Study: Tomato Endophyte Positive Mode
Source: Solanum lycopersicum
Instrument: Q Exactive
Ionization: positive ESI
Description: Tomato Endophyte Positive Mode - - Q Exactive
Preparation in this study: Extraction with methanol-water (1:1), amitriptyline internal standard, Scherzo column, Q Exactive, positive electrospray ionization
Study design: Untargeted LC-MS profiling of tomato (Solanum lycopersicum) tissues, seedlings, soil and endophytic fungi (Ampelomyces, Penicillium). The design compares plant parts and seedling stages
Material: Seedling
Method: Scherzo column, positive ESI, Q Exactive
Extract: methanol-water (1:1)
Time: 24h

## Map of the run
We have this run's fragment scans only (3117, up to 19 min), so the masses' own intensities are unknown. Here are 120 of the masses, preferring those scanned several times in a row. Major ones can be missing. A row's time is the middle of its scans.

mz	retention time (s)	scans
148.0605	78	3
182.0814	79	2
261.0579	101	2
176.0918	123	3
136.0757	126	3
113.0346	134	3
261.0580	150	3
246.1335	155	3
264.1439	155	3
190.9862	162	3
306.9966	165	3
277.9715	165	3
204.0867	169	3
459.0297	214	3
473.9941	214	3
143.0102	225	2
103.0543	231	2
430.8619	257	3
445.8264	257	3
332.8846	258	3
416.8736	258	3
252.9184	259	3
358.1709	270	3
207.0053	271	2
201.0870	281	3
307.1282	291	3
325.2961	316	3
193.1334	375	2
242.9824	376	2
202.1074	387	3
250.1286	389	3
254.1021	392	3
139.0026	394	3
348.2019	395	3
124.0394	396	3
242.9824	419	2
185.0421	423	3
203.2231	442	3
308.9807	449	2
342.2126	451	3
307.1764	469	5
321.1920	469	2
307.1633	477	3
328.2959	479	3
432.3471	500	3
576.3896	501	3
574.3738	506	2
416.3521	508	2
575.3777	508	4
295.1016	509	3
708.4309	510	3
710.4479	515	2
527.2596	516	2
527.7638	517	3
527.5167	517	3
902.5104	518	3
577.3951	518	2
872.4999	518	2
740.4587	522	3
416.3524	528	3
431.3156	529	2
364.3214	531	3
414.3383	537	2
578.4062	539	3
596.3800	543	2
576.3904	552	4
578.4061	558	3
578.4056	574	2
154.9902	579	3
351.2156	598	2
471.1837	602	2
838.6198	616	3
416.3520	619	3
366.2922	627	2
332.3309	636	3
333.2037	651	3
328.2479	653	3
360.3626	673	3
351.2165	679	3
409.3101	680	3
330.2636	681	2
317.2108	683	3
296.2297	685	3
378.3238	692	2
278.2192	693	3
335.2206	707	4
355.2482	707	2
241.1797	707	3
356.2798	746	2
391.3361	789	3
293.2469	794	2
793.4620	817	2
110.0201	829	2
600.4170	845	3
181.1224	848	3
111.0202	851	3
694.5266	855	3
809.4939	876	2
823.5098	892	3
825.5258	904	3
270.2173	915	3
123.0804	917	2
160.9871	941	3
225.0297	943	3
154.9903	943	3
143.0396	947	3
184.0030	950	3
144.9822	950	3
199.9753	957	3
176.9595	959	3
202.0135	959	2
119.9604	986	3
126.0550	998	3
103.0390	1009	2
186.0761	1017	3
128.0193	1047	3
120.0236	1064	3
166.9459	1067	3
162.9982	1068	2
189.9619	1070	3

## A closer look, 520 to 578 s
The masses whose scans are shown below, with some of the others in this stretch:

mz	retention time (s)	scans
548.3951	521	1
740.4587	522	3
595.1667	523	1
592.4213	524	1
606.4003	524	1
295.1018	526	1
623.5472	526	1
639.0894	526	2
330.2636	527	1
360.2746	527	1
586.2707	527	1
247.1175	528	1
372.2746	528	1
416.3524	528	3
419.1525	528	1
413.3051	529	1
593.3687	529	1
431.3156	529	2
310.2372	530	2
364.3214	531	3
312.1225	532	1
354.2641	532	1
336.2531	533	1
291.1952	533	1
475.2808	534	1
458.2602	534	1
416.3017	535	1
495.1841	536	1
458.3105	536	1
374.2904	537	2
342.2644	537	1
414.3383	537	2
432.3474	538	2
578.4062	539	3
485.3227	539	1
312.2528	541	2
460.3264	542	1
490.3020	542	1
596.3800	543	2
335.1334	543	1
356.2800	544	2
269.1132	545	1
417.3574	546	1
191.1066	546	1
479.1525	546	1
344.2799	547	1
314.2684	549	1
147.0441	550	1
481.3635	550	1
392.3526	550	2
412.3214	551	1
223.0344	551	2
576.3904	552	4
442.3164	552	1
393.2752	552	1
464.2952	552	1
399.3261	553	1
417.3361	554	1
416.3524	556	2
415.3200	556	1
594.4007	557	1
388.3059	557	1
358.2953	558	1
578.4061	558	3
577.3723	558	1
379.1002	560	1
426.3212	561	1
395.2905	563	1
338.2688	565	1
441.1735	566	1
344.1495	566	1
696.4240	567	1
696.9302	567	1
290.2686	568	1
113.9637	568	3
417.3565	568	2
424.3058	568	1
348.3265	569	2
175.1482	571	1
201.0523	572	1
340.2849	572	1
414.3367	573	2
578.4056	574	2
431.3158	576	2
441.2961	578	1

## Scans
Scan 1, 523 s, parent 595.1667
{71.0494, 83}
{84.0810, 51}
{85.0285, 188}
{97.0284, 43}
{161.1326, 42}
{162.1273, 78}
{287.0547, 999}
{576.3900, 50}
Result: Composition C27H31O15+; not identified further. Class: Flavonoids.
Peaks: 71.0494 C4H7O+ | 85.0285 C4H5O2+ | 97.0284 C5H5O2+ | 161.1326 C12H17+ | 287.0547 C15H11O6+

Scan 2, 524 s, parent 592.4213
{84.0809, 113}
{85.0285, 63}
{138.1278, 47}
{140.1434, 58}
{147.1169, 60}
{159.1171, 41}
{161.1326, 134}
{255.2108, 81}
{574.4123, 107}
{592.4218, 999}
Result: Likely formula C34H57NO7 ([M+H]+, ion C34H58NO7+). Class: Steroids and steroid derivatives.
Chance of each structure for C34H57NO7 [M+H]+: CC1CCC2(OC3CC4C5CCC6CC(OC7OC(CO)C(O)C(O)C7O)CCC6(C)C5CCC4(C)C3C2C)N(C)C1 (in silico), p=0.17 | other, p=0.83
Peaks: 84.0809 C5H10N+ | 85.0285 C4H5O2+ | 138.1278 C9H16N+ | 140.1434 C9H18N+ | 147.1169 C11H15+ | 159.1171 C12H15+ | 161.1326 C12H17+ | 255.2108 C19H27+ | 574.4123 C34H56NO6+ | 592.4218 C34H58NO7+ (precursor)

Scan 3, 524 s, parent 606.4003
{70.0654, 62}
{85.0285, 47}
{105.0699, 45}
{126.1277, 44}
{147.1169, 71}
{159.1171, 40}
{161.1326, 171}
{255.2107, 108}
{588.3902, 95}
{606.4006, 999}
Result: Composition C34H56NO8+; not identified further. Class: Steroids and steroid derivatives.
Peaks: 70.0654 C4H8N+ | 85.0285 C4H5O2+ | 105.0699 C8H9+ | 126.1277 C8H16N+ | 147.1169 C11H15+ | 159.1171 C12H15+ | 161.1326 C12H17+ | 255.2107 C19H27+ | 588.3902 C34H54NO7+ | 606.4006 C34H56NO8+ (precursor)

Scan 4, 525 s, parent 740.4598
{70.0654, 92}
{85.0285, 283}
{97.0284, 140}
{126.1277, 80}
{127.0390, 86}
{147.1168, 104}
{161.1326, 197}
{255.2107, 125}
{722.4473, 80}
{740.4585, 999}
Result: Likely formula C39H65NO12 ([M+H]+, ion C39H66NO12+). Class: Steroids and steroid derivatives.
Peaks: 70.0654 C4H8N+ | 85.0285 C4H5O2+ | 97.0284 C5H5O2+ | 126.1277 C8H16N+ | 127.0390 C6H7O3+ | 147.1168 C11H15+ | 161.1326 C12H17+ | 255.2107 C19H27+ | 722.4473 C39H64NO11+ | 740.4585 C39H66NO12+ (precursor)

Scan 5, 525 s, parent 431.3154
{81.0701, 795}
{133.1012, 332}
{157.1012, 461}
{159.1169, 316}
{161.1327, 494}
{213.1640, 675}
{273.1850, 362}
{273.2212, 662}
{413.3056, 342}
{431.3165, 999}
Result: Composition C27H43O4+; not identified further.
Peaks: 81.0701 C6H9+ | 133.1012 C10H13+ | 157.1012 C12H13+ | 159.1169 C12H15+ | 161.1327 C12H17+ | 213.1640 C16H21+ | 273.1850 C18H25O2+ | 273.2212 C19H29O+ | 413.3056 C27H41O3+ | 431.3165 C27H43O4+ (precursor)

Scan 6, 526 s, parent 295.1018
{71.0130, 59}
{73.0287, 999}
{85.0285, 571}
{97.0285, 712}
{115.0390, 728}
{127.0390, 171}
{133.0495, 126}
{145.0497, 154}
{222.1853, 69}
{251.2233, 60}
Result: Composition C11H19O9+; not identified further.
Chance of each structure for C11H20O10 [M+H-H2O]+: Vicianose, OC1COC(OCC2OC(O)C(O)C(O)C2O)C(O)C1O, p=0.15 | O=CC(O)C(O)C(O)COC1OC(CO)C(O)C(O)C1O, p=0.03 | other, p=0.82
Peaks: 71.0130 C3H3O2+ | 73.0287 C3H5O2+ | 85.0285 C4H5O2+ | 97.0285 C5H5O2+ | 115.0390 C5H7O3+ | 127.0390 C6H7O3+ | 133.0495 C5H9O4+ | 145.0497 C6H9O4+

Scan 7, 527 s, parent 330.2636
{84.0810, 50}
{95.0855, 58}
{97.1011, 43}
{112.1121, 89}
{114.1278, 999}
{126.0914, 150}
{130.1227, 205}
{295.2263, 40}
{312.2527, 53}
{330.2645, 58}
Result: Composition C18H36NO4+; not identified further.
Peaks: 84.0810 C5H10N+ | 95.0855 C7H11+ | 97.1011 C7H13+ | 112.1121 C7H14N+ | 114.1278 C7H16N+ | 126.0914 C7H12NO+ | 130.1227 C7H16NO+ | 295.2263 C18H31O3+ | 312.2527 C18H34NO3+ | 330.2645 C18H36NO4+ (precursor)

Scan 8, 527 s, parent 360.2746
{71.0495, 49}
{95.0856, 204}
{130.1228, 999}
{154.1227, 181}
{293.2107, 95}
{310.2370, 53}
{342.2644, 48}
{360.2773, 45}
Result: Likely formula C19H37NO5 ([M+H]+, ion C19H38NO5+).
Peaks: 71.0495 C4H7O+ | 95.0856 C7H11+ | 130.1228 C7H16NO+ | 154.1227 C9H16NO+ | 293.2107 C18H29O3+ | 310.2370 C18H32NO3+ | 342.2644 C19H36NO4+ | 360.2773 C19H38NO5+ (precursor)

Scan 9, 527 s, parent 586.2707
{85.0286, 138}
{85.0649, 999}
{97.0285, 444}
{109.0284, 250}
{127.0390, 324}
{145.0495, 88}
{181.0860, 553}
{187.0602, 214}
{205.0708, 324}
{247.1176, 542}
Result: Likely formula C24H40O15 ([M+NH4]+, ion C24H44NO15+).
Peaks: 85.0286 C4H5O2+ | 85.0649 C5H9O+ | 97.0285 C5H5O2+ | 109.0284 C6H5O2+ | 127.0390 C6H7O3+ | 145.0495 C6H9O4+ | 181.0860 C10H13O3+ | 187.0602 C8H11O5+ | 205.0708 C8H13O6+ | 247.1176 C11H19O6+

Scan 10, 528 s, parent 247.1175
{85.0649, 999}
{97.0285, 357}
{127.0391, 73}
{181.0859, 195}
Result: Composition C11H19O6+; not identified further.
Peaks: 85.0649 C5H9O+ | 97.0285 C5H5O2+ | 127.0391 C6H7O3+ | 181.0859 C10H13O3+

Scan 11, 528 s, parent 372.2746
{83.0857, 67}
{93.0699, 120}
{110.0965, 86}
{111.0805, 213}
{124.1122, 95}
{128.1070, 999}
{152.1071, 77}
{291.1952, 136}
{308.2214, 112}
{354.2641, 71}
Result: Likely formula C20H37NO5 ([M+H]+, ion C20H38NO5+).
Peaks: 83.0857 C6H11+ | 93.0699 C7H9+ | 110.0965 C7H12N+ | 111.0805 C7H11O+ | 124.1122 C8H14N+ | 128.1070 C7H14NO+ | 152.1071 C9H14NO+ | 291.1952 C18H27O3+ | 308.2214 C18H30NO3+ | 354.2641 C20H36NO4+

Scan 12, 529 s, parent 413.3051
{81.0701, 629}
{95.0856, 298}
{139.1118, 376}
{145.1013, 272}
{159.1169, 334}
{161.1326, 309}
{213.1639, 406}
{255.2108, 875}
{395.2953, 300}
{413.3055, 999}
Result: Composition C27H41O3+; not identified further. Class: Steroids and steroid derivatives.
Peaks: 81.0701 C6H9+ | 95.0856 C7H11+ | 139.1118 C9H15O+ | 145.1013 C11H13+ | 159.1169 C12H15+ | 161.1326 C12H17+ | 213.1639 C16H21+ | 255.2108 C19H27+ | 395.2953 C27H39O2+ | 413.3055 C27H41O3+ (precursor)

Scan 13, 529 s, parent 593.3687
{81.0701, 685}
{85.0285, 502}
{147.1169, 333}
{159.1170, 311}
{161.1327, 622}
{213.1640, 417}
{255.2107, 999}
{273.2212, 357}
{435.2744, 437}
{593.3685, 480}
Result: Composition C33H53O9+; not identified further. Class: Steroids and steroid derivatives.
Peaks: 81.0701 C6H9+ | 85.0285 C4H5O2+ | 147.1169 C11H15+ | 159.1170 C12H15+ | 161.1327 C12H17+ | 213.1640 C16H21+ | 255.2107 C19H27+ | 273.2212 C19H29O+ | 435.2744 C25H39O6+ | 593.3685 C33H53O9+ (precursor)

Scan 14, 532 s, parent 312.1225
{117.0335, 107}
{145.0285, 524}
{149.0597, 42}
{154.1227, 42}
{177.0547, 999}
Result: Composition C18H18NO4+; not identified further.
Peaks: 117.0335 C8H5O+ | 145.0285 C9H5O2+ | 149.0597 C9H9O2+ | 177.0547 C10H9O3+

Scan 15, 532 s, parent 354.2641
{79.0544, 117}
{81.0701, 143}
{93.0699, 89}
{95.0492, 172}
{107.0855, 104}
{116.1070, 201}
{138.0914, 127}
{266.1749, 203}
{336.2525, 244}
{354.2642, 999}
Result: Likely formula C20H35NO4 ([M+H]+, ion C20H36NO4+).
Peaks: 79.0544 C6H7+ | 81.0701 C6H9+ | 93.0699 C7H9+ | 95.0492 C6H7O+ | 107.0855 C8H11+ | 116.1070 C6H14NO+ | 138.0914 C8H12NO+ | 266.1749 C15H24NO3+ | 336.2525 C20H34NO3+ | 354.2642 C20H36NO4+ (precursor)

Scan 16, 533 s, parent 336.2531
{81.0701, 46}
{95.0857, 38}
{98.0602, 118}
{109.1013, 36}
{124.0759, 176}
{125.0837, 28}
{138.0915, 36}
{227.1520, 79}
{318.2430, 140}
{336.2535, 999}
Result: Elutes with scan 15, and the two masses fit one molecule, C20H35NO4, as [M+H]+ there and [M+H-H2O]+ here. That would make the ion C20H34NO3+.
Peaks: 81.0701 C6H9+ | 95.0857 C7H11+ | 98.0602 C5H8NO+ | 109.1013 C8H13+ | 124.0759 C7H10NO+ | 138.0915 C8H12NO+ | 318.2430 C20H32NO2+ | 336.2535 C20H34NO3+ (precursor)

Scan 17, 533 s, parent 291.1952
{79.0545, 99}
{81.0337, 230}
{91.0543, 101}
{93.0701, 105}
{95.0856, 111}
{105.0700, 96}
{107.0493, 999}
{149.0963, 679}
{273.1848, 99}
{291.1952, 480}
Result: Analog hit: FA 18:3;O | [M+H-H2O]+ | delta +13.9793 | +O -H2. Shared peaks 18, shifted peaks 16. That gives C18H27O3+. Likely change: CH2 oxidized to a carbonyl. Treat the relationship as a lead only.
Peaks: 79.0545 C6H7+ | 81.0337 C5H5O+ | 91.0543 C7H7+ | 93.0701 C7H9+ | 95.0856 C7H11+ | 105.0700 C8H9+ | 107.0493 C7H7O+ | 149.0963 C10H13O+ | 273.1848 C18H25O2+ | 291.1952 C18H27O3+ (precursor)

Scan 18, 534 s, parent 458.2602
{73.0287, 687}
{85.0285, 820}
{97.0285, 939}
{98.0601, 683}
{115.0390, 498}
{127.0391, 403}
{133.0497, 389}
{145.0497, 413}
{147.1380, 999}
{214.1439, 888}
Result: Composition C19H40NO11+; not identified further. Class: Organooxygen compounds.
Peaks: 73.0287 C3H5O2+ | 85.0285 C4H5O2+ | 97.0285 C5H5O2+ | 115.0390 C5H7O3+ | 127.0391 C6H7O3+ | 133.0497 C5H9O4+ | 145.0497 C6H9O4+ | 147.1380 C8H19O2+ | 214.1439 C11H20NO3+

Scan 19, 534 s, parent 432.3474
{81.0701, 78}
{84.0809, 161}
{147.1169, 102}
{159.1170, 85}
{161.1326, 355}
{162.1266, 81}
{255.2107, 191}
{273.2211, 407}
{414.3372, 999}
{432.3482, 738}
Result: Likely formula C27H45NO3 ([M+H]+, ion C27H46NO3+). Class: Steroids and steroid derivatives.
Peaks: 81.0701 C6H9+ | 84.0809 C5H10N+ | 147.1169 C11H15+ | 159.1170 C12H15+ | 161.1326 C12H17+ | 255.2107 C19H27+ | 273.2211 C19H29O+ | 414.3372 C27H44NO2+ | 432.3482 C27H46NO3+ (precursor)

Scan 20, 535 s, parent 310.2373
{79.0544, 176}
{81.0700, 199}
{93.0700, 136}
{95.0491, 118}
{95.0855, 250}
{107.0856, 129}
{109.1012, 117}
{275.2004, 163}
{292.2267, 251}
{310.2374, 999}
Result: Composition C18H32NO3+; not identified further.
Peaks: 79.0544 C6H7+ | 81.0700 C6H9+ | 93.0700 C7H9+ | 95.0491 C6H7O+ | 95.0855 C7H11+ | 107.0856 C8H11+ | 109.1012 C8H13+ | 275.2004 C18H27O2+ | 292.2267 C18H30NO2+ | 310.2374 C18H32NO3+ (precursor)

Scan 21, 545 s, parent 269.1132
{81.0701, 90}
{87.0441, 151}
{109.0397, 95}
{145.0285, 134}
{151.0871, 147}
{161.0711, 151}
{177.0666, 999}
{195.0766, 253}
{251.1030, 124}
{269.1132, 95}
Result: Likely formula C12H16N2O5 ([M+H]+, ion C12H17N2O5+).
Chance of each structure for C12H16N2O5 [M+H]+: Musk ambrette, COc1c(C(C)(C)C)cc([N+](=O)[O-])c(C)c1[N+](=O)[O-], p=0.19 | other, p=0.81
Peaks: 81.0701 C6H9+ | 87.0441 C4H7O2+ | 109.0397 C5H5N2O+ | 145.0285 C9H5O2+ | 151.0871 C8H11N2O+ | 161.0711 C9H9N2O+ | 177.0666 C9H9N2O2+ | 195.0766 C9H11N2O3+ | 251.1030 C12H15N2O4+ | 269.1132 C12H17N2O5+ (precursor)

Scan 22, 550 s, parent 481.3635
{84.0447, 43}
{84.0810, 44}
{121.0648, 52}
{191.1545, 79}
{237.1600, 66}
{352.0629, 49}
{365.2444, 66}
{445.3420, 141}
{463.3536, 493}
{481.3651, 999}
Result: Ion formula probably C27H49N2O5+.
Peaks: 84.0447 C4H6NO+ | 84.0810 C5H10N+ | 121.0648 C8H9O+ | 191.1545 C12H19N2+ | 237.1600 C13H21N2O2+ | 365.2444 C20H33N2O4+ | 445.3420 C27H45N2O3+ | 463.3536 C27H47N2O4+ | 481.3651 C27H49N2O5+ (precursor)

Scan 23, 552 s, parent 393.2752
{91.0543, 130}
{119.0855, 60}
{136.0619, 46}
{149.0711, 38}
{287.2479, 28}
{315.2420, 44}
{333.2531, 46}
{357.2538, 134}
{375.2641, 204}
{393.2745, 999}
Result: Ion formula probably C22H37N2O4+.
Peaks: 91.0543 C7H7+ | 119.0855 C9H11+ | 149.0711 C8H9N2O+ | 287.2479 C19H31N2+ | 315.2420 C20H31N2O+ | 333.2531 C20H33N2O2+ | 357.2538 C22H33N2O2+ | 375.2641 C22H35N2O3+ | 393.2745 C22H37N2O4+ (precursor)

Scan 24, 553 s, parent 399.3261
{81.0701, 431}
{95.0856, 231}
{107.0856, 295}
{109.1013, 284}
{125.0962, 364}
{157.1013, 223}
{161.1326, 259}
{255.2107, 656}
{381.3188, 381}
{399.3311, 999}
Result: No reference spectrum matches. Formula: undetermined. By mass alone: 161.1326 C12H17+, 157.1013 C12H13+, 125.0962 C8H13O+, 109.1013 C8H13+, 107.0856 C8H11+, 95.0856 C7H11+, 81.0701 C6H9+.

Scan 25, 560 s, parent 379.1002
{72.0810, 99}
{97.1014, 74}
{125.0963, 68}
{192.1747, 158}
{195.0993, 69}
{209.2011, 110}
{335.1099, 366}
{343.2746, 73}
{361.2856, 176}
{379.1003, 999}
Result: Ion formula probably C16H20NaO9+. This scan alone may not settle the call.

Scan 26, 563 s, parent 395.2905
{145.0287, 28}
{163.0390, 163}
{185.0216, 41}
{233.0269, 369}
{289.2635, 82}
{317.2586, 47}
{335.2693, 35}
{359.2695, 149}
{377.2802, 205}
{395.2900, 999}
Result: Ion formula probably C22H39N2O4+.
Peaks: 145.0287 C9H5O2+ | 163.0390 C9H7O3+ | 289.2635 C19H33N2+ | 317.2586 C20H33N2O+ | 335.2693 C20H35N2O2+ | 359.2695 C22H35N2O2+ | 377.2802 C22H37N2O3+ | 395.2900 C22H39N2O4+ (precursor)

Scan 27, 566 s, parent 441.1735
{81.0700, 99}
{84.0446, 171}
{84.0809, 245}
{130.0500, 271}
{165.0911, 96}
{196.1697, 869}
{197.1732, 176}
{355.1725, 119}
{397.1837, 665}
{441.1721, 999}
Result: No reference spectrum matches. Formula: undetermined. Mass differences fit CO2 to 397.1837, C3H2O3 to 355.1725. By mass alone: 130.0500 C5H8NO3+, 84.0809 C5H10N+, 84.0446 C4H6NO+, 81.0700 C6H9+.

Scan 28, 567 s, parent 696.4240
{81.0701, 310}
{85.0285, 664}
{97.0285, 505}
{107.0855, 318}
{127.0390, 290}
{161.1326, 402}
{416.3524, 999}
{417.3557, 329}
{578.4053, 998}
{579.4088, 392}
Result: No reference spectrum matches. Formula: undetermined. By mass alone: 161.1326 C12H17+, 127.0390 C6H7O3+, 107.0855 C8H11+, 97.0285 C5H5O2+, 85.0285 C4H5O2+, 81.0701 C6H9+.

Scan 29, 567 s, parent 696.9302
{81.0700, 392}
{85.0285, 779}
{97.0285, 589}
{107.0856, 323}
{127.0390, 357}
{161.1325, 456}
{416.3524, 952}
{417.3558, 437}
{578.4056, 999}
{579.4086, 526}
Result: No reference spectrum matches. Formula: undetermined. By mass alone: 161.1325 C12H17+, 127.0390 C6H7O3+, 107.0856 C8H11+, 97.0285 C5H5O2+, 85.0285 C4H5O2+, 81.0700 C6H9+.

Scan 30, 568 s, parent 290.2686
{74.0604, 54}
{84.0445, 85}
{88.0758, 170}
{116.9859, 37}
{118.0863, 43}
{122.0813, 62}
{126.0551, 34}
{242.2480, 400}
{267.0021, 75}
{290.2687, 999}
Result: Ion formula probably C16H36NO3+.
Peaks: 74.0604 C3H8NO+ | 84.0445 C4H6NO+ | 88.0758 C4H10NO+ | 118.0863 C5H12NO2+ | 122.0813 C4H12NO3+ | 242.2480 C15H32NO+ | 290.2687 C16H36NO3+ (precursor)

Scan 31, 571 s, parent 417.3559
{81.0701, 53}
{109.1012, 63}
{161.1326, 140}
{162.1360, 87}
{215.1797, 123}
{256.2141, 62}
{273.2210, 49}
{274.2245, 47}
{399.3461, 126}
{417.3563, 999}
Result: [M+H]+ of C27H45NO2; best candidate, uncertain: Tomatidine, CC1CCC2(NC1)OC1CC3C4CCC5CC(O)CCC5(C)C4CCC3(C)C1C2C. What was isolated is the M+1 isotope of that ion.

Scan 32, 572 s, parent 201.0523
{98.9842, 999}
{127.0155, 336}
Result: Likely formula C5H13O6P ([M+H]+, ion C5H14O6P+).
Chance of each structure for C5H13O6P [M+H]+: 2,3-dihydroxypropyl ethyl hydrogen phosphate, CCOP(=O)(O)OCC(O)CO, p=0.39 | 1,3-dihydroxypropan-2-yl ethyl hydrogen phosphate, CCOP(=O)(O)OC(CO)CO, p=0.19 | other, p=0.42
Peaks: 98.9842 H4O4P+ | 127.0155 C2H8O4P+

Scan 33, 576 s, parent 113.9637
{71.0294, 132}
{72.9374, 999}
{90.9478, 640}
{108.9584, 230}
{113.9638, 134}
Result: Likely iron adduct ion: FeC2H4NO+.

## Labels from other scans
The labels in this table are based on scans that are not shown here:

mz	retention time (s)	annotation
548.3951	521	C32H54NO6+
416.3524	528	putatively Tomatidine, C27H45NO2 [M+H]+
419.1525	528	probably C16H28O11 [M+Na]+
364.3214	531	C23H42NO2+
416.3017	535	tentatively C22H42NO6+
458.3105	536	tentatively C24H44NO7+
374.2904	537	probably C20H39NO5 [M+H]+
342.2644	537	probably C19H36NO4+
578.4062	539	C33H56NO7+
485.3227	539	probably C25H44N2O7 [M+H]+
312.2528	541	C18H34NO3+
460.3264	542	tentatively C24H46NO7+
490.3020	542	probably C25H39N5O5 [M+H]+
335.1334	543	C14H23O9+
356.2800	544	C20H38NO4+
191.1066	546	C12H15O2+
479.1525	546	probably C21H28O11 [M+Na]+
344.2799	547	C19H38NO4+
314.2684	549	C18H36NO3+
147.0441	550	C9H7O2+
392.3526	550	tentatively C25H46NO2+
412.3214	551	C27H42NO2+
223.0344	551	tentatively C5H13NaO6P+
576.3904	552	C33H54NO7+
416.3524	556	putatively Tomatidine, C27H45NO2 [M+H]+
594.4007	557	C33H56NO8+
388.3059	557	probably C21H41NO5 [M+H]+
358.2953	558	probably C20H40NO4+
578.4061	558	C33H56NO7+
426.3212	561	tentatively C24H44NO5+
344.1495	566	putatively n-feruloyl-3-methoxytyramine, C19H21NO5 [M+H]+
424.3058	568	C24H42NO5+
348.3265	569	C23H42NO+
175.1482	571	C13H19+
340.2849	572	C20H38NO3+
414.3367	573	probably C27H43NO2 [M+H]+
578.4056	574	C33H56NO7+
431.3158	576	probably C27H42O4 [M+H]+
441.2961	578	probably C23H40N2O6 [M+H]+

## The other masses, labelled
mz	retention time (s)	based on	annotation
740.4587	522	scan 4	probably C39H65NO12 [M+H]+
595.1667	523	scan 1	C27H31O15+
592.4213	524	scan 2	probably C34H57NO7 [M+H]+
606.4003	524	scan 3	C34H56NO8+
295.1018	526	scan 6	C11H19O9+
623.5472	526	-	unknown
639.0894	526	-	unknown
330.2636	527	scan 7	C18H36NO4+
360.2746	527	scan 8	probably C19H37NO5 [M+H]+
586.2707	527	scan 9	probably C24H40O15 [M+NH4]+
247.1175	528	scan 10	C11H19O6+
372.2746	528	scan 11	probably C20H37NO5 [M+H]+
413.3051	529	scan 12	C27H41O3+
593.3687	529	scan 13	C33H53O9+
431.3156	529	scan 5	C27H43O4+
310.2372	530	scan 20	C18H32NO3+
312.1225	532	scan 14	C18H18NO4+
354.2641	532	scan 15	probably C20H35NO4 [M+H]+
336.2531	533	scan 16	C20H34NO3+
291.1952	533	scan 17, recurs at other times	C18H27O3+ (perhaps background, or a peak's tail)
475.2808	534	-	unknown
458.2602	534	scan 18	C19H40NO11+
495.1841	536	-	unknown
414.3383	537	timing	probably [M+H-H2O]+ of the molecule that gives 432.3474 (C27H45NO3)
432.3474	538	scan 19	probably C27H45NO3 [M+H]+
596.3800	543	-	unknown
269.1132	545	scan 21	probably C12H16N2O5 [M+H]+
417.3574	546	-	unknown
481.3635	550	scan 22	tentatively C27H49N2O5+
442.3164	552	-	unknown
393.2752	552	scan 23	tentatively C22H37N2O4+
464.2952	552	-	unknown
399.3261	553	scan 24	unknown
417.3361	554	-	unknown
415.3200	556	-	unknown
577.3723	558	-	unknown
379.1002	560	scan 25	tentatively C16H20NaO9+
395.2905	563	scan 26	tentatively C22H39N2O4+
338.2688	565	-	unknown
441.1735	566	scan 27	unknown
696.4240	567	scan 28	unknown
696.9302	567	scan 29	unknown
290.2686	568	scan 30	tentatively C16H36NO3+
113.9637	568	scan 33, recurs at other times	probably an iron adduct ion (perhaps background, or a peak's tail)
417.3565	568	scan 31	perhaps an isotope peak of C27H46NO2+
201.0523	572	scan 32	probably C5H13O6P [M+H]+

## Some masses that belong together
- At 538 s, 2 masses probably come from one molecule, C27H45NO3: 432.3474 [M+H]+ and 414.3383 [M+H-H2O]+.